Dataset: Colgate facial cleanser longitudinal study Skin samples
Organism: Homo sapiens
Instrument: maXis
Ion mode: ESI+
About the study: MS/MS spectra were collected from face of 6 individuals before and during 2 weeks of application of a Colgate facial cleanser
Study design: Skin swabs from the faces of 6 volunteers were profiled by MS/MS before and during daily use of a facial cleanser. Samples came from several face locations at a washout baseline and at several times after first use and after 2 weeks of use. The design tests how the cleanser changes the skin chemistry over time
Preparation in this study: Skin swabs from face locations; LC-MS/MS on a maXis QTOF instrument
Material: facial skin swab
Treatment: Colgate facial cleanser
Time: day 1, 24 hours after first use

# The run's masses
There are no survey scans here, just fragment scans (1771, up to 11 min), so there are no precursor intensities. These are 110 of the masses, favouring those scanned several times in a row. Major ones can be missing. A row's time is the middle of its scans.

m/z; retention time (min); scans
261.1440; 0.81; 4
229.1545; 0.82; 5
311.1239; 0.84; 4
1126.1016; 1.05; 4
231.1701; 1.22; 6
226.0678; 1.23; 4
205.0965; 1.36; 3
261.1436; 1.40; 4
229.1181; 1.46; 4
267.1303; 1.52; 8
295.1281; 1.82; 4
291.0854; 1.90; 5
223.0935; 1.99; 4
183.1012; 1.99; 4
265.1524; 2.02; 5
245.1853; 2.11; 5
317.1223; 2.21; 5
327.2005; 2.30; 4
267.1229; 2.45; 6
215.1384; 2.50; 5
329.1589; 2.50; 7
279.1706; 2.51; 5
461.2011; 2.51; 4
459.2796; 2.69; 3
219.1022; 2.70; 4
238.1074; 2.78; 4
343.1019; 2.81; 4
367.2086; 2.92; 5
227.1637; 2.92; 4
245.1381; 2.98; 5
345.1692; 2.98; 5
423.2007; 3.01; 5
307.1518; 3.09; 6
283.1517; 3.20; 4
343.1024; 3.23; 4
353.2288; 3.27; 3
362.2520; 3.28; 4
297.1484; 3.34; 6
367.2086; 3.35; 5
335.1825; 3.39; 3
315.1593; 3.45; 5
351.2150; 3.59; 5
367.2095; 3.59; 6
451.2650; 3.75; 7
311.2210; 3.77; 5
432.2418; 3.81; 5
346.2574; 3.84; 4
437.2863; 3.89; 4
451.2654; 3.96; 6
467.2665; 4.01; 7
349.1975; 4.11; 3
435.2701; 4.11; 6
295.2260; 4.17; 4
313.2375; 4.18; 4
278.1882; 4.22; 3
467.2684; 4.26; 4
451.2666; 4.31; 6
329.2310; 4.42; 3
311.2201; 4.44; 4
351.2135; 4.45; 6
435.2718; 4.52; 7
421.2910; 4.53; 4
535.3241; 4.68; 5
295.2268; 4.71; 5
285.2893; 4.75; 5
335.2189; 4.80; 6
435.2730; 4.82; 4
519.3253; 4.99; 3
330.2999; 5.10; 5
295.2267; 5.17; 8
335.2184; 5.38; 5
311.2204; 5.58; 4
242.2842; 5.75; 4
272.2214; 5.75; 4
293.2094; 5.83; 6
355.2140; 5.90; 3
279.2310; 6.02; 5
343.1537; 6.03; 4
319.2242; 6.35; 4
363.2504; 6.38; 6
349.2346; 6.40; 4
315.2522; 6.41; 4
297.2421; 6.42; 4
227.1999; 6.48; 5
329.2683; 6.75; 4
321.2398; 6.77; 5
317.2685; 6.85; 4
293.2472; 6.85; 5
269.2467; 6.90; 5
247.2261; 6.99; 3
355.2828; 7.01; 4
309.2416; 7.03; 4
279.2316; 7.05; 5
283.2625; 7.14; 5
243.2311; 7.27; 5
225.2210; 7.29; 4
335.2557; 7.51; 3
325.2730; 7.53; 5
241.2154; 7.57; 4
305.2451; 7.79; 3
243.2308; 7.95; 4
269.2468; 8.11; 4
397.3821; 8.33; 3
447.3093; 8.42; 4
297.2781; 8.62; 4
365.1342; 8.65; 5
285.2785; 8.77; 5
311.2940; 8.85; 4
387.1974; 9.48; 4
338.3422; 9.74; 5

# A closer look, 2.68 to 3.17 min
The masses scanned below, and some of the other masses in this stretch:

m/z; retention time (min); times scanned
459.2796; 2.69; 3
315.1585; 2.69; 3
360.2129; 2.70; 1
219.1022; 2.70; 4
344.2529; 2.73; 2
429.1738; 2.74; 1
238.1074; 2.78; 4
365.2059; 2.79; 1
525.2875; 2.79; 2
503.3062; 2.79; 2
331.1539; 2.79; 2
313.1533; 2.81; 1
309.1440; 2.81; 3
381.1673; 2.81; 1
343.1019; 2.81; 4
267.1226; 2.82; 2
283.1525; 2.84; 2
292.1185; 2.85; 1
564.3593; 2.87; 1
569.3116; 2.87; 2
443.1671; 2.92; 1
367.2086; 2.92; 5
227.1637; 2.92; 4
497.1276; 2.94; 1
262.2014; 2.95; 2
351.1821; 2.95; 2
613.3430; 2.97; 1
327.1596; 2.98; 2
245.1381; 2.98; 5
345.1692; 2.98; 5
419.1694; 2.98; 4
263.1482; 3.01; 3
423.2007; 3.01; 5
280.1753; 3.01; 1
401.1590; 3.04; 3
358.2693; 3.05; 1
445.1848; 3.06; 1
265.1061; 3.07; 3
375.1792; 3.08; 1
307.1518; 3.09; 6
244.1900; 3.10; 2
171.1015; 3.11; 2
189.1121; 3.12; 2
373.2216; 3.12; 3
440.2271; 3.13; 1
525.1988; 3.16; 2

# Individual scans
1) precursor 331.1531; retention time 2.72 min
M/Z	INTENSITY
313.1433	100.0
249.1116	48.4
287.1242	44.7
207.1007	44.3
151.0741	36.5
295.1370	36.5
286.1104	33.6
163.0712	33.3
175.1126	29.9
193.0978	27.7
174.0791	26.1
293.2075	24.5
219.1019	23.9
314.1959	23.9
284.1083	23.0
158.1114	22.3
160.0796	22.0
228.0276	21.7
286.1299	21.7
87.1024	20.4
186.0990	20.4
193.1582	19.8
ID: Likely formula C19H22O5 ([M+H]+, ion C19H23O5+). Some main peaks are unassigned, so the spectrum may be mixed.

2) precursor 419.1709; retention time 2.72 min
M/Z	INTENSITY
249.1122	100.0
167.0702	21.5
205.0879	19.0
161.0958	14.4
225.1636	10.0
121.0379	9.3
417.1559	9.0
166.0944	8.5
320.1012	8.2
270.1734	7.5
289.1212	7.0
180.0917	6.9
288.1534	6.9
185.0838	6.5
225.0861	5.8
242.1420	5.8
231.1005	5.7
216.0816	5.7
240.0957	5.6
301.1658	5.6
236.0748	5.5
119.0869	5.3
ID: Tentative composition C22H27O8+. Estimated probability 0.69.
Peak formulas, by exact mass:
161.0958 = C11H13O+
167.0702 = C9H11O3+
225.1636 = C17H21+ (C5H6O8 lost)
231.1005 = C14H15O3+ (C8H12O5 lost)
249.1122 = C14H17O4+ (C8H10O4 lost)
289.1212 = C20H17O2+

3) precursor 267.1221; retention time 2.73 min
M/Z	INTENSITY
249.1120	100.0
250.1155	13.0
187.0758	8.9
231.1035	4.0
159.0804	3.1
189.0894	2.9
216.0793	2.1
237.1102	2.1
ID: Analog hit: Citrinin | CC1=c2c(C)c(O)c(C(=O)O)c(O)c2=COC1C | [M+H]+ | delta +16.0313 | +CH4. Likely C14H18O5, observed as [M+H]+. The scaffold is a hypothesis.
Peak formulas, by exact mass:
159.0804 = C11H11O+ (C3H8O4 lost)
187.0758 = C12H11O2+
189.0894 = C12H13O2+ (C2H6O3 lost)
249.1120 = C14H17O4+ (H2O lost)

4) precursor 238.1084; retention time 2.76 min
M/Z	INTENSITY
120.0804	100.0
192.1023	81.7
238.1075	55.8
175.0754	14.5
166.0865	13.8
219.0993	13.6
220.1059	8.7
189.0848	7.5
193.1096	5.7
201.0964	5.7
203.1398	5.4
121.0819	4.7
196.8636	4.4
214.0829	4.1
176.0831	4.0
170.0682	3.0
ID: Tentatively N-lactoyl-phenylalanine, CC(O)C(=O)NC(Cc1ccccc1)C(=O)O (C12H15NO4, [M+H]+). Estimated probability 0.59.
Possible structures for C12H15NO4 [M+H]+ (probability):
0.59 N-lactoyl-phenylalanine, CC(O)C(=O)NC(Cc1ccccc1)C(=O)O
0.07 3-hydroxypropionyl phenylalanine, O=C(CCO)NC(Cc1ccccc1)C(=O)O
0.34 none of these
Peak formulas, by exact mass:
120.0804 = C8H10N+ (C4H6O4 lost)
166.0865 = C9H12NO2+ (C3H4O2 lost)
175.0754 = C11H11O2+ (CH5NO2 lost)
192.1023 = C11H14NO2+ (CH2O2 lost)
238.1075 = C12H16NO4+ (precursor)

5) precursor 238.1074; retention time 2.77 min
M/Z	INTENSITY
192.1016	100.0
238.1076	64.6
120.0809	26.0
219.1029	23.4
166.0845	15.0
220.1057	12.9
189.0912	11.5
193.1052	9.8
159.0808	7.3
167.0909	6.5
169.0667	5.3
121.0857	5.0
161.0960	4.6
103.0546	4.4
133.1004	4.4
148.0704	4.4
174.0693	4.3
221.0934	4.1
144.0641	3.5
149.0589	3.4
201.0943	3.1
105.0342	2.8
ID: Tentatively N-lactoyl-phenylalanine, CC(O)C(=O)NC(Cc1ccccc1)C(=O)O (C12H15NO4, [M+H]+). Estimated probability 0.61.
Possible structures for C12H15NO4 [M+H]+ (probability):
0.61 N-lactoyl-phenylalanine, CC(O)C(=O)NC(Cc1ccccc1)C(=O)O
0.39 none of these
Peak formulas, by exact mass:
103.0546 = C8H7+ (C4H9NO4 lost)
120.0809 = C8H10N+ (C4H6O4 lost)
133.1004 = C10H13+ (C2H3NO4 lost)
159.0808 = C11H11O+ (CH5NO3 lost)
161.0960 = C11H13O+ (CH3NO3 lost)
166.0845 = C9H12NO2+ (C3H4O2 lost)
192.1016 = C11H14NO2+ (CH2O2 lost)
238.1076 = C12H16NO4+ (precursor)

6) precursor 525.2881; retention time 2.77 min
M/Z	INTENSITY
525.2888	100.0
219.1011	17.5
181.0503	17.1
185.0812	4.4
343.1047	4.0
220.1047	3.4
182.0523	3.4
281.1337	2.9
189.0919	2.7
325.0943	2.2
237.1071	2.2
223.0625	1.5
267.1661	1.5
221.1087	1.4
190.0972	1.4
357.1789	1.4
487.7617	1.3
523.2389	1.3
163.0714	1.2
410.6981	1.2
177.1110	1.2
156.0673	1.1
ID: Likely undecaethylene glycol, OCCOCCOCCOCCOCCOCCOCCOCCOCCOCCOCCO (C22H46O12, [M+Na]+). This ion alone may not settle the call. Estimated probability 0.74.
Peak formulas, by exact mass:
177.1110 = C8H17O4+ (piece *CCOCCOCCOCCO)
181.0503 = C9H9O4+
185.0812 = C9H13O4+
189.0919 = C12H13O2+
219.1011 = C13H15O3+
525.2888 = C22H46NaO12+ (precursor)

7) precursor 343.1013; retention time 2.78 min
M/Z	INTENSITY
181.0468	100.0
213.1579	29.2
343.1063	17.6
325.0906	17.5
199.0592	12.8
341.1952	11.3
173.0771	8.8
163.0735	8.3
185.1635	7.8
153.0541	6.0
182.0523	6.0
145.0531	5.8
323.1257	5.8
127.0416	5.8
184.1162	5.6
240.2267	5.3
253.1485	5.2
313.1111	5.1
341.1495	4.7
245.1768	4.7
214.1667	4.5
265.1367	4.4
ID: Tentative composition C15H19O9+. This scan alone may not settle the call. Some main peaks are unassigned, so the spectrum may be mixed.

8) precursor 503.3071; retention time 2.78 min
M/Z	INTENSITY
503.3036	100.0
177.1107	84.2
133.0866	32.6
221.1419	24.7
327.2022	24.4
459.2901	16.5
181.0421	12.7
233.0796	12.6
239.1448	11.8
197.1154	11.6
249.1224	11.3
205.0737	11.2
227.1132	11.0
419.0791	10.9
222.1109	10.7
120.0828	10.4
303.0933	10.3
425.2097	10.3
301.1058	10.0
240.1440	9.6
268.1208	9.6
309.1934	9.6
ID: Appears at about the same time as scan 6, and the two masses fit one molecule, C22H46O12, as [M+Na]+ there and [M+H]+ here. Likely undecaethylene glycol, OCCOCCOCCOCCOCCOCCOCCOCCOCCOCCOCCO (C22H46O12, [M+H]+).

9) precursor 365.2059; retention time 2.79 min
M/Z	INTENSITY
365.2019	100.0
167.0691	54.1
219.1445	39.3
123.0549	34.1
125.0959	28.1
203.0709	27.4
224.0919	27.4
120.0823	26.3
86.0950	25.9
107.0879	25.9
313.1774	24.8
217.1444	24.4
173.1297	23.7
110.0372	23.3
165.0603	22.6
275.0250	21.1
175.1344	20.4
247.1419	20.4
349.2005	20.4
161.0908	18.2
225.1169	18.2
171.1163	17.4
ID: Candidate ion formulas, none certain: C19H29N2O5+, score 0.52. The first would be C19H28N2O5 as [M+H]+. If C19H29N2O5+: peaks explained: 313.1774 C15H25N2O5+, 247.1419 C14H19N2O2+, 224.0919 C11H14NO4+, 217.1444 C11H21O4+, 203.0709 C12H11O3+, 171.1163 C13H15+, 167.0691 C9H11O3+, 161.0908 C6H13N2O3+, 125.0959 C8H13O+, 123.0549 C6H7N2O+, 86.0950 C5H12N+. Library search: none.

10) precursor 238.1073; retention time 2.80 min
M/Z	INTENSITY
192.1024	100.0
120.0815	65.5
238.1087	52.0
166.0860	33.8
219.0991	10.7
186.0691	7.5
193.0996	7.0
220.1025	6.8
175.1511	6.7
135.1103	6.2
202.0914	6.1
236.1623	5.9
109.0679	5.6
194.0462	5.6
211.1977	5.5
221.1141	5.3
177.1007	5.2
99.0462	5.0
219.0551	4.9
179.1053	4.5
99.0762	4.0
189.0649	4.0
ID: Tentatively N-lactoyl-phenylalanine, CC(O)C(=O)NC(Cc1ccccc1)C(=O)O (C12H15NO4, [M+H]+). This scan alone may not settle the call. Estimated probability 0.58.
Possible structures for C12H15NO4 [M+H]+ (probability):
0.58 N-lactoyl-phenylalanine, CC(O)C(=O)NC(Cc1ccccc1)C(=O)O
0.42 none of these
Peak formulas, by exact mass:
120.0815 = C8H10N+ (C4H6O4 lost)
166.0860 = C9H12NO2+ (C3H4O2 lost)
179.1053 = C11H15O2+ (CHNO2 lost)
192.1024 = C11H14NO2+ (CH2O2 lost)
238.1087 = C12H16NO4+ (precursor)

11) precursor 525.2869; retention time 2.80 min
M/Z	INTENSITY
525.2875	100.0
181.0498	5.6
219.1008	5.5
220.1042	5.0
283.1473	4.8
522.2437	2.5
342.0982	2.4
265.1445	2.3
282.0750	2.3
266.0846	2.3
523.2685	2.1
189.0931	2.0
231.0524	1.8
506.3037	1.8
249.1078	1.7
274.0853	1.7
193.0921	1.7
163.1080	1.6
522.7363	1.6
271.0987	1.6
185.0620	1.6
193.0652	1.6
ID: Ion formula C22H46NaO12+; adduct and structure open. This ion alone may not settle the call.

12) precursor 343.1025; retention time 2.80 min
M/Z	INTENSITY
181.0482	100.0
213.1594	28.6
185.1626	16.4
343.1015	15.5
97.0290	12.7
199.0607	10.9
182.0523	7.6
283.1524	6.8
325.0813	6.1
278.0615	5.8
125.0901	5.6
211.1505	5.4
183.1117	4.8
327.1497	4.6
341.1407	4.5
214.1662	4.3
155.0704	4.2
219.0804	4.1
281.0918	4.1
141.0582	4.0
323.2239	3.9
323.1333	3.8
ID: Tentative composition C15H19O9+. Estimated probability 0.60.
Peak formulas, by exact mass:
97.0290 = C5H5O2+
155.0704 = C8H11O3+ (C7H8O6 lost)
181.0482 = C9H9O4+ (C6H10O5 lost)
199.0607 = C9H11O5+ (C6H8O4 lost)
343.1015 = C15H19O9+ (precursor)

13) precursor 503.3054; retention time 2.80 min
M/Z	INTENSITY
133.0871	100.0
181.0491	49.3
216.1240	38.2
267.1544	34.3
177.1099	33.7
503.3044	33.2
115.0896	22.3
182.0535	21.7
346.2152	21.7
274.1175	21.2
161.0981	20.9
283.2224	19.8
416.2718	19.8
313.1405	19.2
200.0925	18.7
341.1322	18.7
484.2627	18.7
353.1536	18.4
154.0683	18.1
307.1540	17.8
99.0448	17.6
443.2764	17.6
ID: Appears at about the same time as scan 6, and together they fit one molecule, C22H46O12, as [M+Na]+ there and [M+H]+ here. That would make the ion C22H47O12+.

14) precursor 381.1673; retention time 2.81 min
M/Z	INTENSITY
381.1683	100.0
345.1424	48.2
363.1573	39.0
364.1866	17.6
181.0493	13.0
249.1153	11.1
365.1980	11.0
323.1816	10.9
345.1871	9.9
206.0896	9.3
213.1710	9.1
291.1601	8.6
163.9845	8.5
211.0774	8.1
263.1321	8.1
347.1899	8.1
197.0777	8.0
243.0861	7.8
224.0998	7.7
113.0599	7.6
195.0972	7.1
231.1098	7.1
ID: Tentative composition C21H26NaO5+.

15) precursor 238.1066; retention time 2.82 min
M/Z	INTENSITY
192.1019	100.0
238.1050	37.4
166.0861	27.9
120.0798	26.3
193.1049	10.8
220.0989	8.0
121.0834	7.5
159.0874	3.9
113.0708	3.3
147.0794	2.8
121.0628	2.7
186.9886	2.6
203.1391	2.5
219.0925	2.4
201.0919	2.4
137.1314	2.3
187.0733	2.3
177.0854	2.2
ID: Tentatively N-lactoyl-phenylalanine, CC(O)C(=O)NC(Cc1ccccc1)C(=O)O (C12H15NO4, [M+H]+). Estimated probability 0.60.
Possible structures for C12H15NO4 [M+H]+ (probability):
0.60 N-lactoyl-phenylalanine, CC(O)C(=O)NC(Cc1ccccc1)C(=O)O
0.07 3-hydroxypropionyl phenylalanine, O=C(CCO)NC(Cc1ccccc1)C(=O)O
0.33 none of these
Peak formulas, by exact mass:
120.0798 = C8H10N+ (C4H6O4 lost)
166.0861 = C9H12NO2+ (C3H4O2 lost)
192.1019 = C11H14NO2+ (CH2O2 lost)
238.1050 = C12H16NO4+ (precursor)

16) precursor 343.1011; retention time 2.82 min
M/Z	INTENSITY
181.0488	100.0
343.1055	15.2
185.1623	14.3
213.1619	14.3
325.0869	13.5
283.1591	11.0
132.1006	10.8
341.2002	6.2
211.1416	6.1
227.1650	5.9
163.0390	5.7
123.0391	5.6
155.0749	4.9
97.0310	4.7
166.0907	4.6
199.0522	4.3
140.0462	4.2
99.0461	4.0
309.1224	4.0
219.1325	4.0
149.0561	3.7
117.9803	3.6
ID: Likely formula C15H18O9 ([M+H]+, ion C15H19O9+). This scan alone may not settle the call. Estimated probability 0.74.
Peak formulas, by exact mass:
163.0390 = C9H7O3+ (C6H12O6 lost)
181.0488 = C9H9O4+ (C6H10O5 lost)

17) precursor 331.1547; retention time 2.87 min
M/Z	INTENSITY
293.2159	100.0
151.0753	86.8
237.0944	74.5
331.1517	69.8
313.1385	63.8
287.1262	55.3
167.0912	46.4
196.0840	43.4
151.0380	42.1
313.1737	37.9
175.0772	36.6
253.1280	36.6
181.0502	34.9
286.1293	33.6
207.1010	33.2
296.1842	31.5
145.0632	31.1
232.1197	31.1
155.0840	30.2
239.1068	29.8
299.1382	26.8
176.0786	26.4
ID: Tentative composition C19H23O5+. Some main peaks are unassigned, so the spectrum may be mixed.

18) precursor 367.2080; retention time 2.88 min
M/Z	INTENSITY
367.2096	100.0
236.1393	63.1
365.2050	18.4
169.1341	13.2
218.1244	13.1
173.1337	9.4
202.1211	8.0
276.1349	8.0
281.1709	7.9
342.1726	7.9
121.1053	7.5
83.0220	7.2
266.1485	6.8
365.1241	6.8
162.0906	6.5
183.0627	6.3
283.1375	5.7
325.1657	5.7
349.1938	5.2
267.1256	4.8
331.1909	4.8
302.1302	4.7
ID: Tentative composition C18H32NaO6+. This scan alone may not settle the call.

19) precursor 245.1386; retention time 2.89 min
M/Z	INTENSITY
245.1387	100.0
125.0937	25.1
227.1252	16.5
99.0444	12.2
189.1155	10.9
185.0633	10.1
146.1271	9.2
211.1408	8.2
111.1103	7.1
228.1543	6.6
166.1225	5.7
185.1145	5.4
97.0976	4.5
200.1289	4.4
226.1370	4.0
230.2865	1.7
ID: Tentative composition C12H21O5+. This scan alone may not settle the call.

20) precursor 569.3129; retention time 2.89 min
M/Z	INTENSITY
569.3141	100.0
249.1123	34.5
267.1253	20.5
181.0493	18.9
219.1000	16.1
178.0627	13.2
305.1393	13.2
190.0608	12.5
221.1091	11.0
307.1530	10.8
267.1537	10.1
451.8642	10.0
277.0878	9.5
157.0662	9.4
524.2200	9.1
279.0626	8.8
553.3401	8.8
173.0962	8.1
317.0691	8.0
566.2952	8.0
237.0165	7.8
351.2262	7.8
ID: Tentative composition C24H50NaO13+. This ion alone may not settle the call.

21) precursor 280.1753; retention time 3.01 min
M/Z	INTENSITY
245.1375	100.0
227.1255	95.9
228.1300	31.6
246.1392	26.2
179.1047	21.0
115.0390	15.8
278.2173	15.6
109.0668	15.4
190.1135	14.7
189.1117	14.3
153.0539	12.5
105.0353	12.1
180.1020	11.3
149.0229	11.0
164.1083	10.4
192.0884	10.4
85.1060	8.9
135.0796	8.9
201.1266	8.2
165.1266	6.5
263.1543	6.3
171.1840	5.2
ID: Tentatively the lipid MG 9:1;O2 (C12H22O6, [M+NH4]+). Estimated probability 0.62.
Peak formulas, by exact mass:
115.0390 = C5H7O3+
135.0796 = C9H11O+
153.0539 = C8H9O3+
165.1266 = C11H17O+
179.1047 = C11H15O2+
180.1020 = C10H14NO2+
189.1117 = C9H17O4+ (C3H9NO2 lost)
227.1255 = C12H19O4+ (2 H2O + NH3 lost)
245.1375 = C12H21O5+ (H2O + NH3 lost)

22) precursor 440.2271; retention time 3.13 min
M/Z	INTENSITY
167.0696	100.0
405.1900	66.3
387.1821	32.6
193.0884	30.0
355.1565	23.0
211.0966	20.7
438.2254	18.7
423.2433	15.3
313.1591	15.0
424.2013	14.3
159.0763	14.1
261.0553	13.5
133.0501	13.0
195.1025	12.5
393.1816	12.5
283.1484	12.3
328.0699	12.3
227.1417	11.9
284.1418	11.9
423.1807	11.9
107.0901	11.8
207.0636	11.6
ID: Ion formula C22H34NO8+; adduct and structure open. Estimated probability 0.91.
Peak formulas, by exact mass:
133.0501 = C5H9O4+
167.0696 = C9H11O3+
195.1025 = C11H15O3+
207.0636 = C11H11O4+
211.0966 = C11H15O4+
227.1417 = C16H19O+
387.1821 = C22H27O6+ (2 H2O + NH3 lost)
405.1900 = C22H29O7+ (H2O + NH3 lost)

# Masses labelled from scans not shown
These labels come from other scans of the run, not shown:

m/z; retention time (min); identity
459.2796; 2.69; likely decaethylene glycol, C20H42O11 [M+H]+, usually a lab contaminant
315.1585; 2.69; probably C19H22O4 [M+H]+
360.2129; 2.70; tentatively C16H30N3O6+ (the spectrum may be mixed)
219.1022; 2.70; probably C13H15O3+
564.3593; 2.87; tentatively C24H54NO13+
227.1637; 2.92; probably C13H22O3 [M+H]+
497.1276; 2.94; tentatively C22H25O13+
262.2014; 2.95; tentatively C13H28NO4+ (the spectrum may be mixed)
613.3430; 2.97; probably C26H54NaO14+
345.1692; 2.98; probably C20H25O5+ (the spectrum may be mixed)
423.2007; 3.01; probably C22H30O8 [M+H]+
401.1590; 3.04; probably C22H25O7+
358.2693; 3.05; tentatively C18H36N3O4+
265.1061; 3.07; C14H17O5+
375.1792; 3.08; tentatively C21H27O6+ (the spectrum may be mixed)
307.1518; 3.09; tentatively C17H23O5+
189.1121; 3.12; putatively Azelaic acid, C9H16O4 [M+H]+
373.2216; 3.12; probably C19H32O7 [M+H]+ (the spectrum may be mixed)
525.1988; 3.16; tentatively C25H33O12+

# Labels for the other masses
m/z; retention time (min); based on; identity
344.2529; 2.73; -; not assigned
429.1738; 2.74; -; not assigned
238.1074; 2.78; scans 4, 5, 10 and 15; tentatively N-lactoyl-phenylalanine, C12H15NO4 [M+H]+
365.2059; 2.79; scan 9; not assigned
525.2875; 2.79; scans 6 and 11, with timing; probably [M+Na]+ of the molecule that gives 503.3062 (likely undecaethylene glycol), usually a lab contaminant
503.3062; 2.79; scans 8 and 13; likely undecaethylene glycol, C22H46O12 [M+H]+, usually a lab contaminant
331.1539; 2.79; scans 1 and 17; probably C19H22O5 [M+H]+ (the spectrum may be mixed)
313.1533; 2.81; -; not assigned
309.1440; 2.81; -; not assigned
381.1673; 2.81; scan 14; tentatively C21H26NaO5+
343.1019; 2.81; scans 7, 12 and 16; probably C15H18O9 [M+H]+
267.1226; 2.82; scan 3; probably C14H18O5 [M+H]+
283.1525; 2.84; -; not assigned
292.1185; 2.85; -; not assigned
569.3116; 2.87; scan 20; tentatively C24H50NaO13+
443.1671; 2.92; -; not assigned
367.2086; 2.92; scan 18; tentatively C18H32NaO6+
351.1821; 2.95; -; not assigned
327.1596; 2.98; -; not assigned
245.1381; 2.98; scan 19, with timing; probably [M+H-H2O]+ of the molecule that gives 280.1753 (tentatively MG 9:1;O2)
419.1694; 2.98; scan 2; tentatively C22H27O8+
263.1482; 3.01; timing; probably [M+H]+ of the molecule that gives 280.1753 (tentatively MG 9:1;O2)
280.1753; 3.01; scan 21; tentatively MG 9:1;O2, C12H22O6 [M+NH4]+
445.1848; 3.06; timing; probably [M+Na]+ of the molecule that gives 423.2007 (C22H30O8)
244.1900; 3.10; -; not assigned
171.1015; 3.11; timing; probably [M+H-H2O]+ of the molecule that gives 189.1121 (putatively Azelaic acid)
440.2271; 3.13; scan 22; C22H34NO8+

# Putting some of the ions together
- At 2.79 min, 2 masses probably come from one molecule, likely undecaethylene glycol (C22H46O12), usually a lab contaminant: 503.3062 [M+H]+ and 525.2875 [M+Na]+.
- At 3.01 min, 2 masses probably come from one molecule, C22H30O8: 423.2007 [M+H]+ and 445.1848 [M+Na]+.
- At 3.01 min, 3 masses probably come from one molecule, tentatively MG 9:1;O2 (C12H22O6): 280.1753 [M+NH4]+, 263.1482 [M+H]+ and 245.1381 [M+H-H2O]+.
- At 3.12 min, 2 masses probably come from one molecule, putatively Azelaic acid (C9H16O4): 189.1121 [M+H]+ and 171.1015 [M+H-H2O]+.